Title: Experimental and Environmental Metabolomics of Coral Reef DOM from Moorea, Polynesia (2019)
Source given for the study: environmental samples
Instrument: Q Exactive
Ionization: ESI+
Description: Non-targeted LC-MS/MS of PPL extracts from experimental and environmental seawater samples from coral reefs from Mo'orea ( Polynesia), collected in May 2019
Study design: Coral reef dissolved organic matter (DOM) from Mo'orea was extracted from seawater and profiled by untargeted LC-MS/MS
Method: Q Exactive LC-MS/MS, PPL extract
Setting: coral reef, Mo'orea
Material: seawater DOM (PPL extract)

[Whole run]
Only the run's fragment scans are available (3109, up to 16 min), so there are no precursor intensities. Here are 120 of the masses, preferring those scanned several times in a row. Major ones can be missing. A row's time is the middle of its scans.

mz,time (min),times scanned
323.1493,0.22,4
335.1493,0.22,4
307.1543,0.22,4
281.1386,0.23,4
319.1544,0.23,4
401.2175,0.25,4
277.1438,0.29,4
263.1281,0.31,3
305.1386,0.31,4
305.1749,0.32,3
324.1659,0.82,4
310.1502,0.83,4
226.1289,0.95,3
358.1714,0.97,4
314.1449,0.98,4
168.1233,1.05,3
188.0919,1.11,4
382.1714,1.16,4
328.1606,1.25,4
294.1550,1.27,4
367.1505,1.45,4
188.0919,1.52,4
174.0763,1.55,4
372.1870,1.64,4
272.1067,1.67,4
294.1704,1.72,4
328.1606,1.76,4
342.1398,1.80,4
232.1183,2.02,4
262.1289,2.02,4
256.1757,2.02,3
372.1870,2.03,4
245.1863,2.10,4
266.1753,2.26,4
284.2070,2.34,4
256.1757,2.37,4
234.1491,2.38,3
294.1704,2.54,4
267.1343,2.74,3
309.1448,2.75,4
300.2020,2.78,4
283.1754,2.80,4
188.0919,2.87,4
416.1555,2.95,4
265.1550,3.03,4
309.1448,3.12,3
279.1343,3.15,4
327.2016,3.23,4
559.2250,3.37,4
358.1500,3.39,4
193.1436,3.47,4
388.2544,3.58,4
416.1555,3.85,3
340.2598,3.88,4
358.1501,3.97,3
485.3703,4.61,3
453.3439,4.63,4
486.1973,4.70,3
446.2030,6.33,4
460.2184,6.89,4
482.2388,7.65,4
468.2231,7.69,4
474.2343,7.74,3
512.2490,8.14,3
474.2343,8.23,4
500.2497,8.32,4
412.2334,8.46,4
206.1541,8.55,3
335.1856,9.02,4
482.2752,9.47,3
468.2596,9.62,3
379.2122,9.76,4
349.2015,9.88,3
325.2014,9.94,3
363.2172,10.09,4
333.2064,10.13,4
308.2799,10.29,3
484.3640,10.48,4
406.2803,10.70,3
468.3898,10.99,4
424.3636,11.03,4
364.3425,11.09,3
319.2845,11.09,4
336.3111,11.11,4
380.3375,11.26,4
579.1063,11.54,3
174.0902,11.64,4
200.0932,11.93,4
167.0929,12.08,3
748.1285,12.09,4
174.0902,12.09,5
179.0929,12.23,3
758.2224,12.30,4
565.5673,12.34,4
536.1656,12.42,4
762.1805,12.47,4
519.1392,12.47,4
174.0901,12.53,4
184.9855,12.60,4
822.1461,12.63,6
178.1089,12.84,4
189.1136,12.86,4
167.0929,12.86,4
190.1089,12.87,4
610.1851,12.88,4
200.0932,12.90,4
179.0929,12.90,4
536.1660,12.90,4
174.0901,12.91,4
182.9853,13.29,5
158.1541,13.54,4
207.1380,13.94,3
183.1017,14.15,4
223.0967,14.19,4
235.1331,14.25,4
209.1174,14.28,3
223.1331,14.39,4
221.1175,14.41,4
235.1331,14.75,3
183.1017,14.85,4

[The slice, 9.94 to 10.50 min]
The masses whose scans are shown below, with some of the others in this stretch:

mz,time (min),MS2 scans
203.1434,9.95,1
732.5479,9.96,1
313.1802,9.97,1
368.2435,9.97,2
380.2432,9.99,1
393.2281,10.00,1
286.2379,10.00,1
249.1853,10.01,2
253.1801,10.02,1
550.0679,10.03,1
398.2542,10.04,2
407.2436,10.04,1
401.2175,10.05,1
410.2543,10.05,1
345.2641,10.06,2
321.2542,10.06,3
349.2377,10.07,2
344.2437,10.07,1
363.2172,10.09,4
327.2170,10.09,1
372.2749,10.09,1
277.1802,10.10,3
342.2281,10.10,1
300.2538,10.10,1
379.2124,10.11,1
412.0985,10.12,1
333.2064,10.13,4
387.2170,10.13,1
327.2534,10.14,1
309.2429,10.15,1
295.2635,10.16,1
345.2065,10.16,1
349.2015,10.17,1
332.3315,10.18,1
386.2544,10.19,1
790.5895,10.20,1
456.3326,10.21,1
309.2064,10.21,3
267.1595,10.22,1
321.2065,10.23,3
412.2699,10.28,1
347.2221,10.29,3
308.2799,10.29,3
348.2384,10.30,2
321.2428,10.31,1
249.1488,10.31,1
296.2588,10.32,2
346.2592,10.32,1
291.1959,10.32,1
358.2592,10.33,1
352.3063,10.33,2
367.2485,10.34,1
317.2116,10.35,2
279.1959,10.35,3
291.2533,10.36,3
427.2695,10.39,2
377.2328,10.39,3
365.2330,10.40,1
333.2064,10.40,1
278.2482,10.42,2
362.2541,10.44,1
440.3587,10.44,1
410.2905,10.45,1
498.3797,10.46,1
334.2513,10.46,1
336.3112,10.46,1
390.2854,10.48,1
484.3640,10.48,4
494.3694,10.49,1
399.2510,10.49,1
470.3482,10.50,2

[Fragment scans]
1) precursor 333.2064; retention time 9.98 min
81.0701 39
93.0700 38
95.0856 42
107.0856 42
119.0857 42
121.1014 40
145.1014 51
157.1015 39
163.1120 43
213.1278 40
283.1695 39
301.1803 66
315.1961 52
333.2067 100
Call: The ion is C20H29O4+. (p = 1.00).
Peak formulas, by exact mass: 81.0701: C6H9+; 93.0700: C7H9+; 95.0856: C7H11+; 107.0856: C8H11+; 119.0857: C9H11+; 121.1014: C9H13+; 145.1014: C11H13+; 157.1015: C12H13+; 163.1120: C11H15O+; 213.1278: C15H17O+; 283.1695: C19H23O2+; 301.1803: C19H25O3+; 315.1961: C20H27O3+; 333.2067: C20H29O4+ (precursor)

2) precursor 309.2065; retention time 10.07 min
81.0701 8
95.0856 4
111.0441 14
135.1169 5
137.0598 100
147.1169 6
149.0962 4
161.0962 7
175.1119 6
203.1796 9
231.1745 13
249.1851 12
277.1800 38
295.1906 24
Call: The ion is C18H29O4+. (p = 0.98).
Peak formulas, by exact mass: 81.0701: C6H9+; 95.0856: C7H11+; 111.0441: C6H7O2+; 135.1169: C10H15+; 137.0598: C8H9O2+; 147.1169: C11H15+; 149.0962: C10H13O+; 161.0962: C11H13O+; 175.1119: C12H15O+; 203.1796: C15H23+; 231.1745: C16H23O+; 249.1851: C16H25O2+; 277.1800: C17H25O3+; 295.1906: C17H27O4+

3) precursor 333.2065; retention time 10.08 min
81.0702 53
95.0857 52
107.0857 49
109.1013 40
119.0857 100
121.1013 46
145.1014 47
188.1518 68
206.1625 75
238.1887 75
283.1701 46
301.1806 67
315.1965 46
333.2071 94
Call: The ion is C20H29O4+. (p = 0.96).
Peak formulas, by exact mass: 81.0702: C6H9+; 95.0857: C7H11+; 107.0857: C8H11+; 109.1013: C8H13+; 119.0857: C9H11+; 121.1013: C9H13+; 145.1014: C11H13+; 283.1701: C19H23O2+; 301.1806: C19H25O3+; 315.1965: C20H27O3+; 333.2071: C20H29O4+ (precursor)

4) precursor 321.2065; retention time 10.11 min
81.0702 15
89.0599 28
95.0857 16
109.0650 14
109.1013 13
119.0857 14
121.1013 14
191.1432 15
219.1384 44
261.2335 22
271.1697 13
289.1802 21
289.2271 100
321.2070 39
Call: The ion is C19H29O4+. (p = 0.99).
Peak formulas, by exact mass: 81.0702: C6H9+; 95.0857: C7H11+; 109.0650: C7H9O+; 109.1013: C8H13+; 119.0857: C9H11+; 121.1013: C9H13+; 191.1432: C13H19O+; 219.1384: C14H19O2+; 271.1697: C18H23O2+; 289.1802: C18H25O3+; 321.2070: C19H29O4+ (precursor)

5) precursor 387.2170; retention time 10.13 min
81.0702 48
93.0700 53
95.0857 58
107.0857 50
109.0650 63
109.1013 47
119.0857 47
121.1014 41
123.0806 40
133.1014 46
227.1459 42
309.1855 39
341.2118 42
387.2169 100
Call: The ion is C23H31O5+. (p = 1.00).
Peak formulas, by exact mass: 81.0702: C6H9+; 93.0700: C7H9+; 95.0857: C7H11+; 107.0857: C8H11+; 109.0650: C7H9O+; 109.1013: C8H13+; 119.0857: C9H11+; 121.1014: C9H13+; 123.0806: C8H11O+; 133.1014: C10H13+; 309.1855: C21H25O2+; 341.2118: C22H29O3+; 387.2169: C23H31O5+ (precursor)

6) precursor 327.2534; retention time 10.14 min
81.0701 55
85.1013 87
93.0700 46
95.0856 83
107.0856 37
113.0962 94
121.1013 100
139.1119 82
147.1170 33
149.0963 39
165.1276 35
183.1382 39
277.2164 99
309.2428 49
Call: Likely formula C19H34O4 ([M+H]+, ion C19H35O4+). (p = 0.95).
Peak formulas, by exact mass: 81.0701: C6H9+; 85.1013: C6H13+; 93.0700: C7H9+; 95.0856: C7H11+; 107.0856: C8H11+; 113.0962: C7H13O+; 121.1013: C9H13+; 139.1119: C9H15O+; 147.1170: C11H15+; 149.0963: C10H13O+; 165.1276: C11H17O+; 183.1382: C11H19O2+; 277.2164: C18H29O2+; 309.2428: C19H33O3+

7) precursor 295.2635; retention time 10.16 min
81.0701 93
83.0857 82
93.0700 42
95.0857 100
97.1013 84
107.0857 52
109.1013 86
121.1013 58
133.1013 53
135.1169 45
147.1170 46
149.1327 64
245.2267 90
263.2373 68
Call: The ion is C19H35O2+. (p = 1.00). Class: Fatty Acyls.
Peak formulas, by exact mass: 81.0701: C6H9+; 83.0857: C6H11+; 93.0700: C7H9+; 95.0857: C7H11+; 97.1013: C7H13+; 107.0857: C8H11+; 109.1013: C8H13+; 121.1013: C9H13+; 133.1013: C10H13+; 135.1169: C10H15+; 147.1170: C11H15+; 149.1327: C11H17+; 245.2267: C18H29+; 263.2373: C18H31O+

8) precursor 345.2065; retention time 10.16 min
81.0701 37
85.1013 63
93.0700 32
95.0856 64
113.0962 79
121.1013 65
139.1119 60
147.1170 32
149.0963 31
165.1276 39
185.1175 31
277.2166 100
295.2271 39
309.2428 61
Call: The ion is C21H29O4+. (p = 0.93).
Peak formulas, by exact mass: 81.0701: C6H9+; 85.1013: C6H13+; 93.0700: C7H9+; 95.0856: C7H11+; 113.0962: C7H13O+; 121.1013: C9H13+; 139.1119: C9H15O+; 147.1170: C11H15+; 149.0963: C10H13O+; 165.1276: C11H17O+; 185.1175: C10H17O3+

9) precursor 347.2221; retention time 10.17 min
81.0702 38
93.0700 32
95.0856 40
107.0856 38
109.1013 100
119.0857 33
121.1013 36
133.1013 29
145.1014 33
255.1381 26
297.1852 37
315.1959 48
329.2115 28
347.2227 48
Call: Likely formula C21H30O4 ([M+H]+, ion C21H31O4+). (p = 0.83).
Peak formulas, by exact mass: 81.0702: C6H9+; 93.0700: C7H9+; 95.0856: C7H11+; 107.0856: C8H11+; 109.1013: C8H13+; 119.0857: C9H11+; 121.1013: C9H13+; 133.1013: C10H13+; 145.1014: C11H13+; 297.1852: C20H25O2+; 315.1959: C20H27O3+; 329.2115: C21H29O3+; 347.2227: C21H31O4+ (precursor)

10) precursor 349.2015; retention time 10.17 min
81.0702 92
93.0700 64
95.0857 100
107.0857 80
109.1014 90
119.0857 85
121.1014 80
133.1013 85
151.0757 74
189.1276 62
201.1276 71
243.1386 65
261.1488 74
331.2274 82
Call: Likely formula C20H28O5 ([M+H]+, ion C20H29O5+). (p = 0.83).
Peak formulas, by exact mass: 81.0702: C6H9+; 93.0700: C7H9+; 95.0857: C7H11+; 107.0857: C8H11+; 109.1014: C8H13+; 119.0857: C9H11+; 121.1014: C9H13+; 133.1013: C10H13+; 151.0757: C9H11O2+; 189.1276: C13H17O+; 201.1276: C14H17O+; 243.1386: C16H19O2+; 261.1488: C16H21O3+

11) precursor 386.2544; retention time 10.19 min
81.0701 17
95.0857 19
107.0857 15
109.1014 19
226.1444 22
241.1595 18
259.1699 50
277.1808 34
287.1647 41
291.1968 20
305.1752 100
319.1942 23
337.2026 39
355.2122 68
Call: The ion is C20H36NO6+. (p = 1.00).
Peak formulas, by exact mass: 81.0701: C6H9+; 95.0857: C7H11+; 107.0857: C8H11+; 109.1014: C8H13+; 226.1444: C12H20NO3+; 241.1595: C17H21O+; 259.1699: C17H23O2+; 277.1808: C17H25O3+; 287.1647: C18H23O3+; 291.1968: C18H27O3+; 305.1752: C18H25O4+; 355.2122: C19H31O6+

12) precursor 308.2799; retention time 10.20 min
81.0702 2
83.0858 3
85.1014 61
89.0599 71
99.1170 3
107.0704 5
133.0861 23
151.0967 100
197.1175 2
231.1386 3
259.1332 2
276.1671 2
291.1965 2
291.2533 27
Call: Tentatively 2-[2-(2-decoxyethoxy)ethoxy]ethanol, CCCCCCCCCCOCCOCCOCCO or a related isomer (C16H34O4, [M+NH4]+). (p = 0.56).
Peak formulas, by exact mass: 85.1014: C6H13+; 107.0704: C4H11O3+; 151.0967: C6H15O4+; 291.2533: C16H35O4+

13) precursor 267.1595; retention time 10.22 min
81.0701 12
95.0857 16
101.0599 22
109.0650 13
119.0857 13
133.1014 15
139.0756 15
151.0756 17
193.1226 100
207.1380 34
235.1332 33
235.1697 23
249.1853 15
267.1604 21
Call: The ion is C15H23O4+. (p = 1.00).
Peak formulas, by exact mass: 81.0701: C6H9+; 95.0857: C7H11+; 101.0599: C5H9O2+; 109.0650: C7H9O+; 119.0857: C9H11+; 133.1014: C10H13+; 139.0756: C8H11O2+; 151.0756: C9H11O2+; 193.1226: C12H17O2+; 207.1380: C13H19O2+; 235.1332: C14H19O3+; 267.1604: C15H23O4+ (precursor)

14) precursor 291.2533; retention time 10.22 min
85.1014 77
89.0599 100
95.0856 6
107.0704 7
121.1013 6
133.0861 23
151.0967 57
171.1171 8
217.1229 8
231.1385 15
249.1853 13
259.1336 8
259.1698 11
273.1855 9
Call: Appears at about the same time as scan 12, and the two masses fit one molecule, C16H34O4, as [M+NH4]+ there and [M+H]+ here. So this ion is probably C16H35O4+.
Peak formulas, by exact mass: 85.1014: C6H13+; 95.0856: C7H11+; 107.0704: C4H11O3+; 121.1013: C9H13+; 151.0967: C6H15O4+

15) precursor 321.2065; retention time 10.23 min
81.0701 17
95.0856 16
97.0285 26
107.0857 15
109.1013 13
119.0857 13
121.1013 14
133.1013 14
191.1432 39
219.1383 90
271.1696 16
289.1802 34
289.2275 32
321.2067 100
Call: The ion is C19H29O4+. (p = 0.99).
Peak formulas, by exact mass: 81.0701: C6H9+; 95.0856: C7H11+; 97.0285: C5H5O2+; 107.0857: C8H11+; 109.1013: C8H13+; 119.0857: C9H11+; 121.1013: C9H13+; 133.1013: C10H13+; 191.1432: C13H19O+; 219.1383: C14H19O2+; 271.1696: C18H23O2+; 289.1802: C18H25O3+; 321.2067: C19H29O4+ (precursor)

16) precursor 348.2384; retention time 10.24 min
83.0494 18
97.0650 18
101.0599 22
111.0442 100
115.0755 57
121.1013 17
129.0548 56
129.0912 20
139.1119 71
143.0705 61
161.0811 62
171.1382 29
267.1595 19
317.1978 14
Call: Likely formula C17H30O6 ([M+NH4]+, ion C17H34NO6+). (p = 0.98).
Peak formulas, by exact mass: 83.0494: C5H7O+; 97.0650: C6H9O+; 101.0599: C5H9O2+; 111.0442: C6H7O2+; 115.0755: C6H11O2+; 121.1013: C9H13+; 129.0548: C6H9O3+; 129.0912: C7H13O2+; 139.1119: C9H15O+; 143.0705: C7H11O3+; 161.0811: C7H13O4+; 171.1382: C10H19O2+; 267.1595: C15H23O4+

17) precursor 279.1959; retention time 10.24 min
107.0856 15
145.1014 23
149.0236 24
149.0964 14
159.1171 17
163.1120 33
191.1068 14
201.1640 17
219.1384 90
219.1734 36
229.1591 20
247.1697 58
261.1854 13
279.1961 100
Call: The ion is C17H27O3+. (p = 1.00).
Peak formulas, by exact mass: 107.0856: C8H11+; 145.1014: C11H13+; 149.0964: C10H13O+; 159.1171: C12H15+; 163.1120: C11H15O+; 191.1068: C12H15O2+; 201.1640: C15H21+; 219.1384: C14H19O2+; 229.1591: C16H21O+; 247.1697: C16H23O2+; 261.1854: C17H25O2+; 279.1961: C17H27O3+ (precursor)

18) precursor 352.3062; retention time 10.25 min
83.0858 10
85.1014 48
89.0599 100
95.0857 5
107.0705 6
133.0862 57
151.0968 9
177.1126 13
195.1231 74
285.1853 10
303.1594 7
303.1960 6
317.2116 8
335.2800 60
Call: Likely formula C18H38O5 ([M+NH4]+, ion C18H42NO5+). (p = 0.95). Class: Organooxygen compounds.
Chance of each structure for C18H38O5 [M+NH4]+: 2-[2-[2-(2-decoxyethoxy)ethoxy]ethoxy]ethanol, CCCCCCCCCCOCCOCCOCCOCCO: 0.37; 2-[2-[2-[2-(8-methylnonoxy)ethoxy]ethoxy]ethoxy]ethanol, CC(C)CCCCCCCOCCOCCOCCOCCO: 0.05; other: 0.58
Peak formulas, by exact mass: 83.0858: C6H11+; 85.1014: C6H13+; 95.0857: C7H11+; 107.0705: C4H11O3+; 151.0968: C6H15O4+; 195.1231: C8H19O5+; 335.2800: C18H39O5+

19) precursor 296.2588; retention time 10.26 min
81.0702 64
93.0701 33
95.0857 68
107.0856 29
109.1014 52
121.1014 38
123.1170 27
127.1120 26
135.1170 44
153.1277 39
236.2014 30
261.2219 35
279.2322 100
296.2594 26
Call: The ion is C18H34NO2+. (p = 1.00).
Peak formulas, by exact mass: 81.0702: C6H9+; 93.0701: C7H9+; 95.0857: C7H11+; 107.0856: C8H11+; 109.1014: C8H13+; 121.1014: C9H13+; 123.1170: C9H15+; 127.1120: C8H15O+; 135.1170: C10H15+; 153.1277: C10H17O+; 236.2014: C15H26NO+; 261.2219: C18H29O+; 279.2322: C18H31O2+; 296.2594: C18H34NO2+ (precursor)

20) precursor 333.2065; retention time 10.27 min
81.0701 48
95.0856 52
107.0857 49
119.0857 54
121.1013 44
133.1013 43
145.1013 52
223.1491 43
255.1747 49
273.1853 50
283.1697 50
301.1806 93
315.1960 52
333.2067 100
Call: The ion is C20H29O4+. (p = 1.00).
Peak formulas, by exact mass: 81.0701: C6H9+; 95.0856: C7H11+; 107.0857: C8H11+; 119.0857: C9H11+; 121.1013: C9H13+; 133.1013: C10H13+; 145.1013: C11H13+; 223.1491: C17H19+; 255.1747: C18H23O+; 273.1853: C18H25O2+; 283.1697: C19H23O2+; 301.1806: C19H25O3+; 315.1960: C20H27O3+; 333.2067: C20H29O4+ (precursor)

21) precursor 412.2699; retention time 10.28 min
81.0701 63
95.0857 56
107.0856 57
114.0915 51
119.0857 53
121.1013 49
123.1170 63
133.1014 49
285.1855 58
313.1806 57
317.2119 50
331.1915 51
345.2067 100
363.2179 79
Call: The ion is C22H38NO6+. (p = 1.00).
Peak formulas, by exact mass: 81.0701: C6H9+; 95.0857: C7H11+; 107.0856: C8H11+; 119.0857: C9H11+; 121.1013: C9H13+; 123.1170: C9H15+; 133.1014: C10H13+; 285.1855: C19H25O2+; 313.1806: C20H25O3+; 317.2119: C20H29O3+; 331.1915: C20H27O4+; 345.2067: C21H29O4+; 363.2179: C21H31O5+

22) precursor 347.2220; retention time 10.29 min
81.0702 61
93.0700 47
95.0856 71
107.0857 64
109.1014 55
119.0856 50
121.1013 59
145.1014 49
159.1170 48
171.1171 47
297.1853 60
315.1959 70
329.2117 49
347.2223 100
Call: The ion is C21H31O4+. (p = 1.00).
Peak formulas, by exact mass: 81.0702: C6H9+; 93.0700: C7H9+; 95.0856: C7H11+; 107.0857: C8H11+; 109.1014: C8H13+; 119.0856: C9H11+; 121.1013: C9H13+; 145.1014: C11H13+; 159.1170: C12H15+; 171.1171: C13H15+; 297.1853: C20H25O2+; 315.1959: C20H27O3+; 329.2117: C21H29O3+; 347.2223: C21H31O4+ (precursor)

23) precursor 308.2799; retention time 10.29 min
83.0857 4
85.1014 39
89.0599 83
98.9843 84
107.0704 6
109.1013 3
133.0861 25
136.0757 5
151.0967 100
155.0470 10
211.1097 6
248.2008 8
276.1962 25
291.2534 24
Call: Tentatively 2-[2-(2-decoxyethoxy)ethoxy]ethanol, CCCCCCCCCCOCCOCCOCCO or a related isomer (C16H34O4, [M+NH4]+). (p = 0.52). Class: Organooxygen compounds.
Peak formulas, by exact mass: 85.1014: C6H13+; 107.0704: C4H11O3+; 151.0967: C6H15O4+; 291.2534: C16H35O4+

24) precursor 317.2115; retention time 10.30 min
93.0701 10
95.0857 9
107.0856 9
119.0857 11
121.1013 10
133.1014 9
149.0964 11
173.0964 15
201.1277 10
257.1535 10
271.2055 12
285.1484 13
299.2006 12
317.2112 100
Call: The ion is C20H29O3+. (p = 1.00).
Peak formulas, by exact mass: 93.0701: C7H9+; 95.0857: C7H11+; 107.0856: C8H11+; 119.0857: C9H11+; 121.1013: C9H13+; 133.1014: C10H13+; 149.0964: C10H13O+; 173.0964: C12H13O+; 201.1277: C14H17O+; 257.1535: C17H21O2+; 271.2055: C19H27O+; 299.2006: C20H27O2+; 317.2112: C20H29O3+ (precursor)

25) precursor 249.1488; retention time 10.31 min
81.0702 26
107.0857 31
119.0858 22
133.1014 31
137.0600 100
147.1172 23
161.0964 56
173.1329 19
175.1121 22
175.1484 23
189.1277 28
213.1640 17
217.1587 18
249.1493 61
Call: Likely formula C15H20O3 ([M+H]+, ion C15H21O3+). (p = 0.78).
Peak formulas, by exact mass: 81.0702: C6H9+; 107.0857: C8H11+; 119.0858: C9H11+; 133.1014: C10H13+; 137.0600: C8H9O2+; 147.1172: C11H15+; 161.0964: C11H13O+; 173.1329: C13H17+; 175.1121: C12H15O+; 175.1484: C13H19+; 189.1277: C13H17O+; 249.1493: C15H21O3+ (precursor)

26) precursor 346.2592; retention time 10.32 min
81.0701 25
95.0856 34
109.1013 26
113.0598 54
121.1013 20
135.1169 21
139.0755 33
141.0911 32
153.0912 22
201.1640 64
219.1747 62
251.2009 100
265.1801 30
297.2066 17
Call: The ion is C18H36NO5+. (p = 1.00).
Peak formulas, by exact mass: 81.0701: C6H9+; 95.0856: C7H11+; 109.1013: C8H13+; 113.0598: C6H9O2+; 121.1013: C9H13+; 135.1169: C10H15+; 139.0755: C8H11O2+; 141.0911: C8H13O2+; 153.0912: C9H13O2+; 201.1640: C15H21+; 219.1747: C15H23O+; 251.2009: C16H27O2+; 265.1801: C16H25O3+; 297.2066: C17H29O4+

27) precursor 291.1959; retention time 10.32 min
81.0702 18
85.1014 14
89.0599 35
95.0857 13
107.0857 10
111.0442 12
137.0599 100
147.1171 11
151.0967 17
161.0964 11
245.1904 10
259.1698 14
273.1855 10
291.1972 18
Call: The ion is C18H27O3+. (p = 0.99).
Peak formulas, by exact mass: 81.0702: C6H9+; 85.1014: C6H13+; 95.0857: C7H11+; 107.0857: C8H11+; 111.0442: C6H7O2+; 137.0599: C8H9O2+; 147.1171: C11H15+; 161.0964: C11H13O+; 245.1904: C17H25O+; 259.1698: C17H23O2+; 273.1855: C18H25O2+; 291.1972: C18H27O3+ (precursor)

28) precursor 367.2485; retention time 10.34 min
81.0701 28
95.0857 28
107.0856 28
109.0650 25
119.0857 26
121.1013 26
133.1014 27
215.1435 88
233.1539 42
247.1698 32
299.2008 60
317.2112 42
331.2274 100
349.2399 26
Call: Likely formula C21H34O5 ([M+H]+, ion C21H35O5+). (p = 0.91).
Peak formulas, by exact mass: 81.0701: C6H9+; 95.0857: C7H11+; 107.0856: C8H11+; 109.0650: C7H9O+; 119.0857: C9H11+; 121.1013: C9H13+; 133.1014: C10H13+; 233.1539: C15H21O2+; 247.1698: C16H23O2+; 299.2008: C20H27O2+; 317.2112: C20H29O3+; 331.2274: C21H31O3+

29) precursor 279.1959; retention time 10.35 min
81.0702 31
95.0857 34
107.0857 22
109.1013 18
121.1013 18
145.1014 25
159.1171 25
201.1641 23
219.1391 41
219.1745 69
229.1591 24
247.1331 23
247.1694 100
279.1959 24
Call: The ion is C17H27O3+. (p = 1.00).
Peak formulas, by exact mass: 81.0702: C6H9+; 95.0857: C7H11+; 107.0857: C8H11+; 109.1013: C8H13+; 121.1013: C9H13+; 145.1014: C11H13+; 159.1171: C12H15+; 201.1641: C15H21+; 219.1391: C14H19O2+; 219.1745: C15H23O+; 229.1591: C16H21O+; 247.1694: C16H23O2+; 279.1959: C17H27O3+ (precursor)

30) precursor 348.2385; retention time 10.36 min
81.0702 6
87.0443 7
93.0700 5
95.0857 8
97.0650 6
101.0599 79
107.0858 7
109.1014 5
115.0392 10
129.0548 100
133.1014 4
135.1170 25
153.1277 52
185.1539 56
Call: Tentatively 6-(5-hexoxy-5-oxopentanoyl)oxyhexanoic acid, CCCCCCOC(=O)CCCC(=O)OCCCCCC(=O)O or a related isomer (C17H30O6, [M+NH4]+). (p = 0.52). Class: Fatty Acyls.
Peak formulas, by exact mass: 81.0702: C6H9+; 87.0443: C4H7O2+; 93.0700: C7H9+; 95.0857: C7H11+; 97.0650: C6H9O+; 101.0599: C5H9O2+; 107.0858: C8H11+; 109.1014: C8H13+; 115.0392: C5H7O3+; 129.0548: C6H9O3+; 133.1014: C10H13+; 135.1170: C10H15+; 153.1277: C10H17O+; 185.1539: C11H21O2+

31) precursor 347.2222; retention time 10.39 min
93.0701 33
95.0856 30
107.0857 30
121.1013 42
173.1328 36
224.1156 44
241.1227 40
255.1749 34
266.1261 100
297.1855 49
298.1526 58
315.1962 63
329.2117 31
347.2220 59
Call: The ion is C21H31O4+. (p = 1.00).
Peak formulas, by exact mass: 93.0701: C7H9+; 95.0856: C7H11+; 107.0857: C8H11+; 121.1013: C9H13+; 173.1328: C13H17+; 255.1749: C18H23O+; 297.1855: C20H25O2+; 315.1962: C20H27O3+; 329.2117: C21H29O3+; 347.2220: C21H31O4+ (precursor)

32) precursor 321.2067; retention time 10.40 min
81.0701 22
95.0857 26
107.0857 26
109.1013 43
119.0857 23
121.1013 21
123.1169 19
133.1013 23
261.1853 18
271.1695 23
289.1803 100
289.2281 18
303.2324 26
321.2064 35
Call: The ion is C19H29O4+. (p = 1.00).
Peak formulas, by exact mass: 81.0701: C6H9+; 95.0857: C7H11+; 107.0857: C8H11+; 109.1013: C8H13+; 119.0857: C9H11+; 121.1013: C9H13+; 123.1169: C9H15+; 133.1013: C10H13+; 261.1853: C17H25O2+; 271.1695: C18H23O2+; 289.1803: C18H25O3+; 321.2064: C19H29O4+ (precursor)

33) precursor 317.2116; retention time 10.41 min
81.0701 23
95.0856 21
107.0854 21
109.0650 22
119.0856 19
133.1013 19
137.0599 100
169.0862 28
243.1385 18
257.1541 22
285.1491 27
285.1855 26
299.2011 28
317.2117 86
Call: The ion is C20H29O3+. (p = 1.00).
Peak formulas, by exact mass: 81.0701: C6H9+; 95.0856: C7H11+; 107.0854: C8H11+; 109.0650: C7H9O+; 119.0856: C9H11+; 133.1013: C10H13+; 137.0599: C8H9O2+; 169.0862: C9H13O3+; 243.1385: C16H19O2+; 257.1541: C17H21O2+; 285.1855: C19H25O2+; 299.2011: C20H27O2+; 317.2117: C20H29O3+ (precursor)

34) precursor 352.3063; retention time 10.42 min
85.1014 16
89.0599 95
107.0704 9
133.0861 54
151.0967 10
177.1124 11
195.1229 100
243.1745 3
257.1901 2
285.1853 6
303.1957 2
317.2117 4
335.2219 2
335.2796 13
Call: Likely formula C18H38O5 ([M+NH4]+, ion C18H42NO5+). (p = 0.97). Class: Organooxygen compounds.
Chance of each structure for C18H38O5 [M+NH4]+: 2-[2-[2-(2-decoxyethoxy)ethoxy]ethoxy]ethanol, CCCCCCCCCCOCCOCCOCCOCCO: 0.37; 2-[2-[2-[2-(8-methylnonoxy)ethoxy]ethoxy]ethoxy]ethanol, CC(C)CCCCCCCOCCOCCOCCOCCO: 0.05; other: 0.58
Peak formulas, by exact mass: 85.1014: C6H13+; 107.0704: C4H11O3+; 151.0967: C6H15O4+; 195.1229: C8H19O5+; 335.2796: C18H39O5+

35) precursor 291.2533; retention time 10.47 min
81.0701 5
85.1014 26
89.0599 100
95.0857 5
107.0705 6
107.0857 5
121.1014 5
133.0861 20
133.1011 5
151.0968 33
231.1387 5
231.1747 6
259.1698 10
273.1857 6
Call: This mass peaks at the same time as that of scan 12, and the two masses fit one molecule, C16H34O4, as [M+NH4]+ there and [M+H]+ here. So this ion is probably C16H35O4+.
Peak formulas, by exact mass: 81.0701: C6H9+; 85.1014: C6H13+; 95.0857: C7H11+; 107.0705: C4H11O3+; 107.0857: C8H11+; 121.1014: C9H13+; 133.1011: C10H13+; 151.0968: C6H15O4+

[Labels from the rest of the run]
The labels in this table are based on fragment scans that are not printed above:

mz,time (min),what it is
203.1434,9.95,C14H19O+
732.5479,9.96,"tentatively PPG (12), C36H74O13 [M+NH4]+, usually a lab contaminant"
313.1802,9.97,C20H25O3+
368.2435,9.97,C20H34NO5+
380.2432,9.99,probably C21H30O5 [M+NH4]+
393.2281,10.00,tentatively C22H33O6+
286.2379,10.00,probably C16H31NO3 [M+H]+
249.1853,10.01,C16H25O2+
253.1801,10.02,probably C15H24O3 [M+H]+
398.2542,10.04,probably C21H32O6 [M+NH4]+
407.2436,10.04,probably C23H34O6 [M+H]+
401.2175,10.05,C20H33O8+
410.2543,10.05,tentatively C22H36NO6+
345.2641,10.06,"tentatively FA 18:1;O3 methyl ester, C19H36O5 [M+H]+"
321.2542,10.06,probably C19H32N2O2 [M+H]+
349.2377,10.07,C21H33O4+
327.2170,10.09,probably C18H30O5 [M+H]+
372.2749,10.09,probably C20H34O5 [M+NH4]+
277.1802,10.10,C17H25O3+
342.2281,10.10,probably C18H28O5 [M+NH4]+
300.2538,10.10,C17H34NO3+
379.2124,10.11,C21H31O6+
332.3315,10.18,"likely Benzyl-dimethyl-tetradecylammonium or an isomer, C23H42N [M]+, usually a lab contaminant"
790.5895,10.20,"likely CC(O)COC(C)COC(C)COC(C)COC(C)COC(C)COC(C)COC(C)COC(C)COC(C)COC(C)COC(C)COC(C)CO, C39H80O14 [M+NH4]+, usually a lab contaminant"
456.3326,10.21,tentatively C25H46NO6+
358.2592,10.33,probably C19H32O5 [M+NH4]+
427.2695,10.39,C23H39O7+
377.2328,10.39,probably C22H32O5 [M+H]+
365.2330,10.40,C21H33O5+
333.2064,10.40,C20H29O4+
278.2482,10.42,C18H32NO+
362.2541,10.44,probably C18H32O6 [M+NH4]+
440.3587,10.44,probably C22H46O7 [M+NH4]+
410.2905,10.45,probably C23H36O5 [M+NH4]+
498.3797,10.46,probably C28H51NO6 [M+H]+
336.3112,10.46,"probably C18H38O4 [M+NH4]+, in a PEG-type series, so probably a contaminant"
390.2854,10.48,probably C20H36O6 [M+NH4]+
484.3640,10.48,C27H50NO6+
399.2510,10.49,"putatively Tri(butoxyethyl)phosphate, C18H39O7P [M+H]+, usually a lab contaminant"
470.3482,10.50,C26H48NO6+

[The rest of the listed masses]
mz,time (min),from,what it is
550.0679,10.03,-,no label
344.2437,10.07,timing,probably [M+NH4]+ of the molecule that gives 327.2170 (C18H30O5)
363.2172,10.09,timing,probably [M+H-H2O]+ of the molecule that gives 398.2542 (C21H32O6)
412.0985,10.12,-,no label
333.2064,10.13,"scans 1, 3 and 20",C20H29O4+
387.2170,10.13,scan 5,C23H31O5+
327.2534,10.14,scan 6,probably C19H34O4 [M+H]+
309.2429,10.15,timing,probably [M+H-H2O]+ of the molecule that gives 327.2534 (C19H34O4)
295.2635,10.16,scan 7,C19H35O2+
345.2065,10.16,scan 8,C21H29O4+
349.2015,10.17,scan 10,probably C20H28O5 [M+H]+
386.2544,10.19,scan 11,C20H36NO6+
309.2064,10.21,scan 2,C18H29O4+
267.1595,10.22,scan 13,C15H23O4+
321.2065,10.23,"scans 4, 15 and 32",C19H29O4+
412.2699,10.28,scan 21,C22H38NO6+
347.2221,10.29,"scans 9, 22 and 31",probably C21H30O4 [M+H]+
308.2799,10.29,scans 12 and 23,"tentatively 2-[2-(2-decoxyethoxy)ethoxy]ethanol or an isomer, C16H34O4 [M+NH4]+, usually a lab contaminant"
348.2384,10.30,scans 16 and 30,"tentatively 6-(5-hexoxy-5-oxopentanoyl)oxyhexanoic acid or an isomer, C17H30O6 [M+NH4]+, usually a lab contaminant"
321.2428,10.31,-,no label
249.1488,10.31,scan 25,probably C15H20O3 [M+H]+
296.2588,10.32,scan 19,C18H34NO2+
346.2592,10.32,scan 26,C18H36NO5+
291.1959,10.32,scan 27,C18H27O3+
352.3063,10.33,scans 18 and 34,probably C18H38O5 [M+NH4]+
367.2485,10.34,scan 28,probably C21H34O5 [M+H]+
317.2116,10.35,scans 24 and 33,C20H29O3+
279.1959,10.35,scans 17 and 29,C17H27O3+
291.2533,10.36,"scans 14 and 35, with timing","probably [M+H]+ of the molecule that gives 308.2799 (tentatively 2-[2-(2-decoxyethoxy)ethoxy]ethanol or an isomer), usually a lab contaminant"
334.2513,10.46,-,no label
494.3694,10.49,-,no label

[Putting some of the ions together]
- At 10.04 min, 2 masses probably come from one molecule, C21H32O6: 398.2542 [M+NH4]+ and 363.2172 [M+H-H2O]+.
- At 10.09 min, 2 masses probably come from one molecule, C18H30O5: 327.2170 [M+H]+ and 344.2437 [M+NH4]+.
- At 10.14 min, 2 masses probably come from one molecule, C19H34O4: 327.2534 [M+H]+ and 309.2429 [M+H-H2O]+.
- At 10.29 min, 2 masses probably come from one molecule, tentatively 2-[2-(2-decoxyethoxy)ethoxy]ethanol or an isomer (C16H34O4), usually a lab contaminant: 308.2799 [M+NH4]+ and 291.2533 [M+H]+.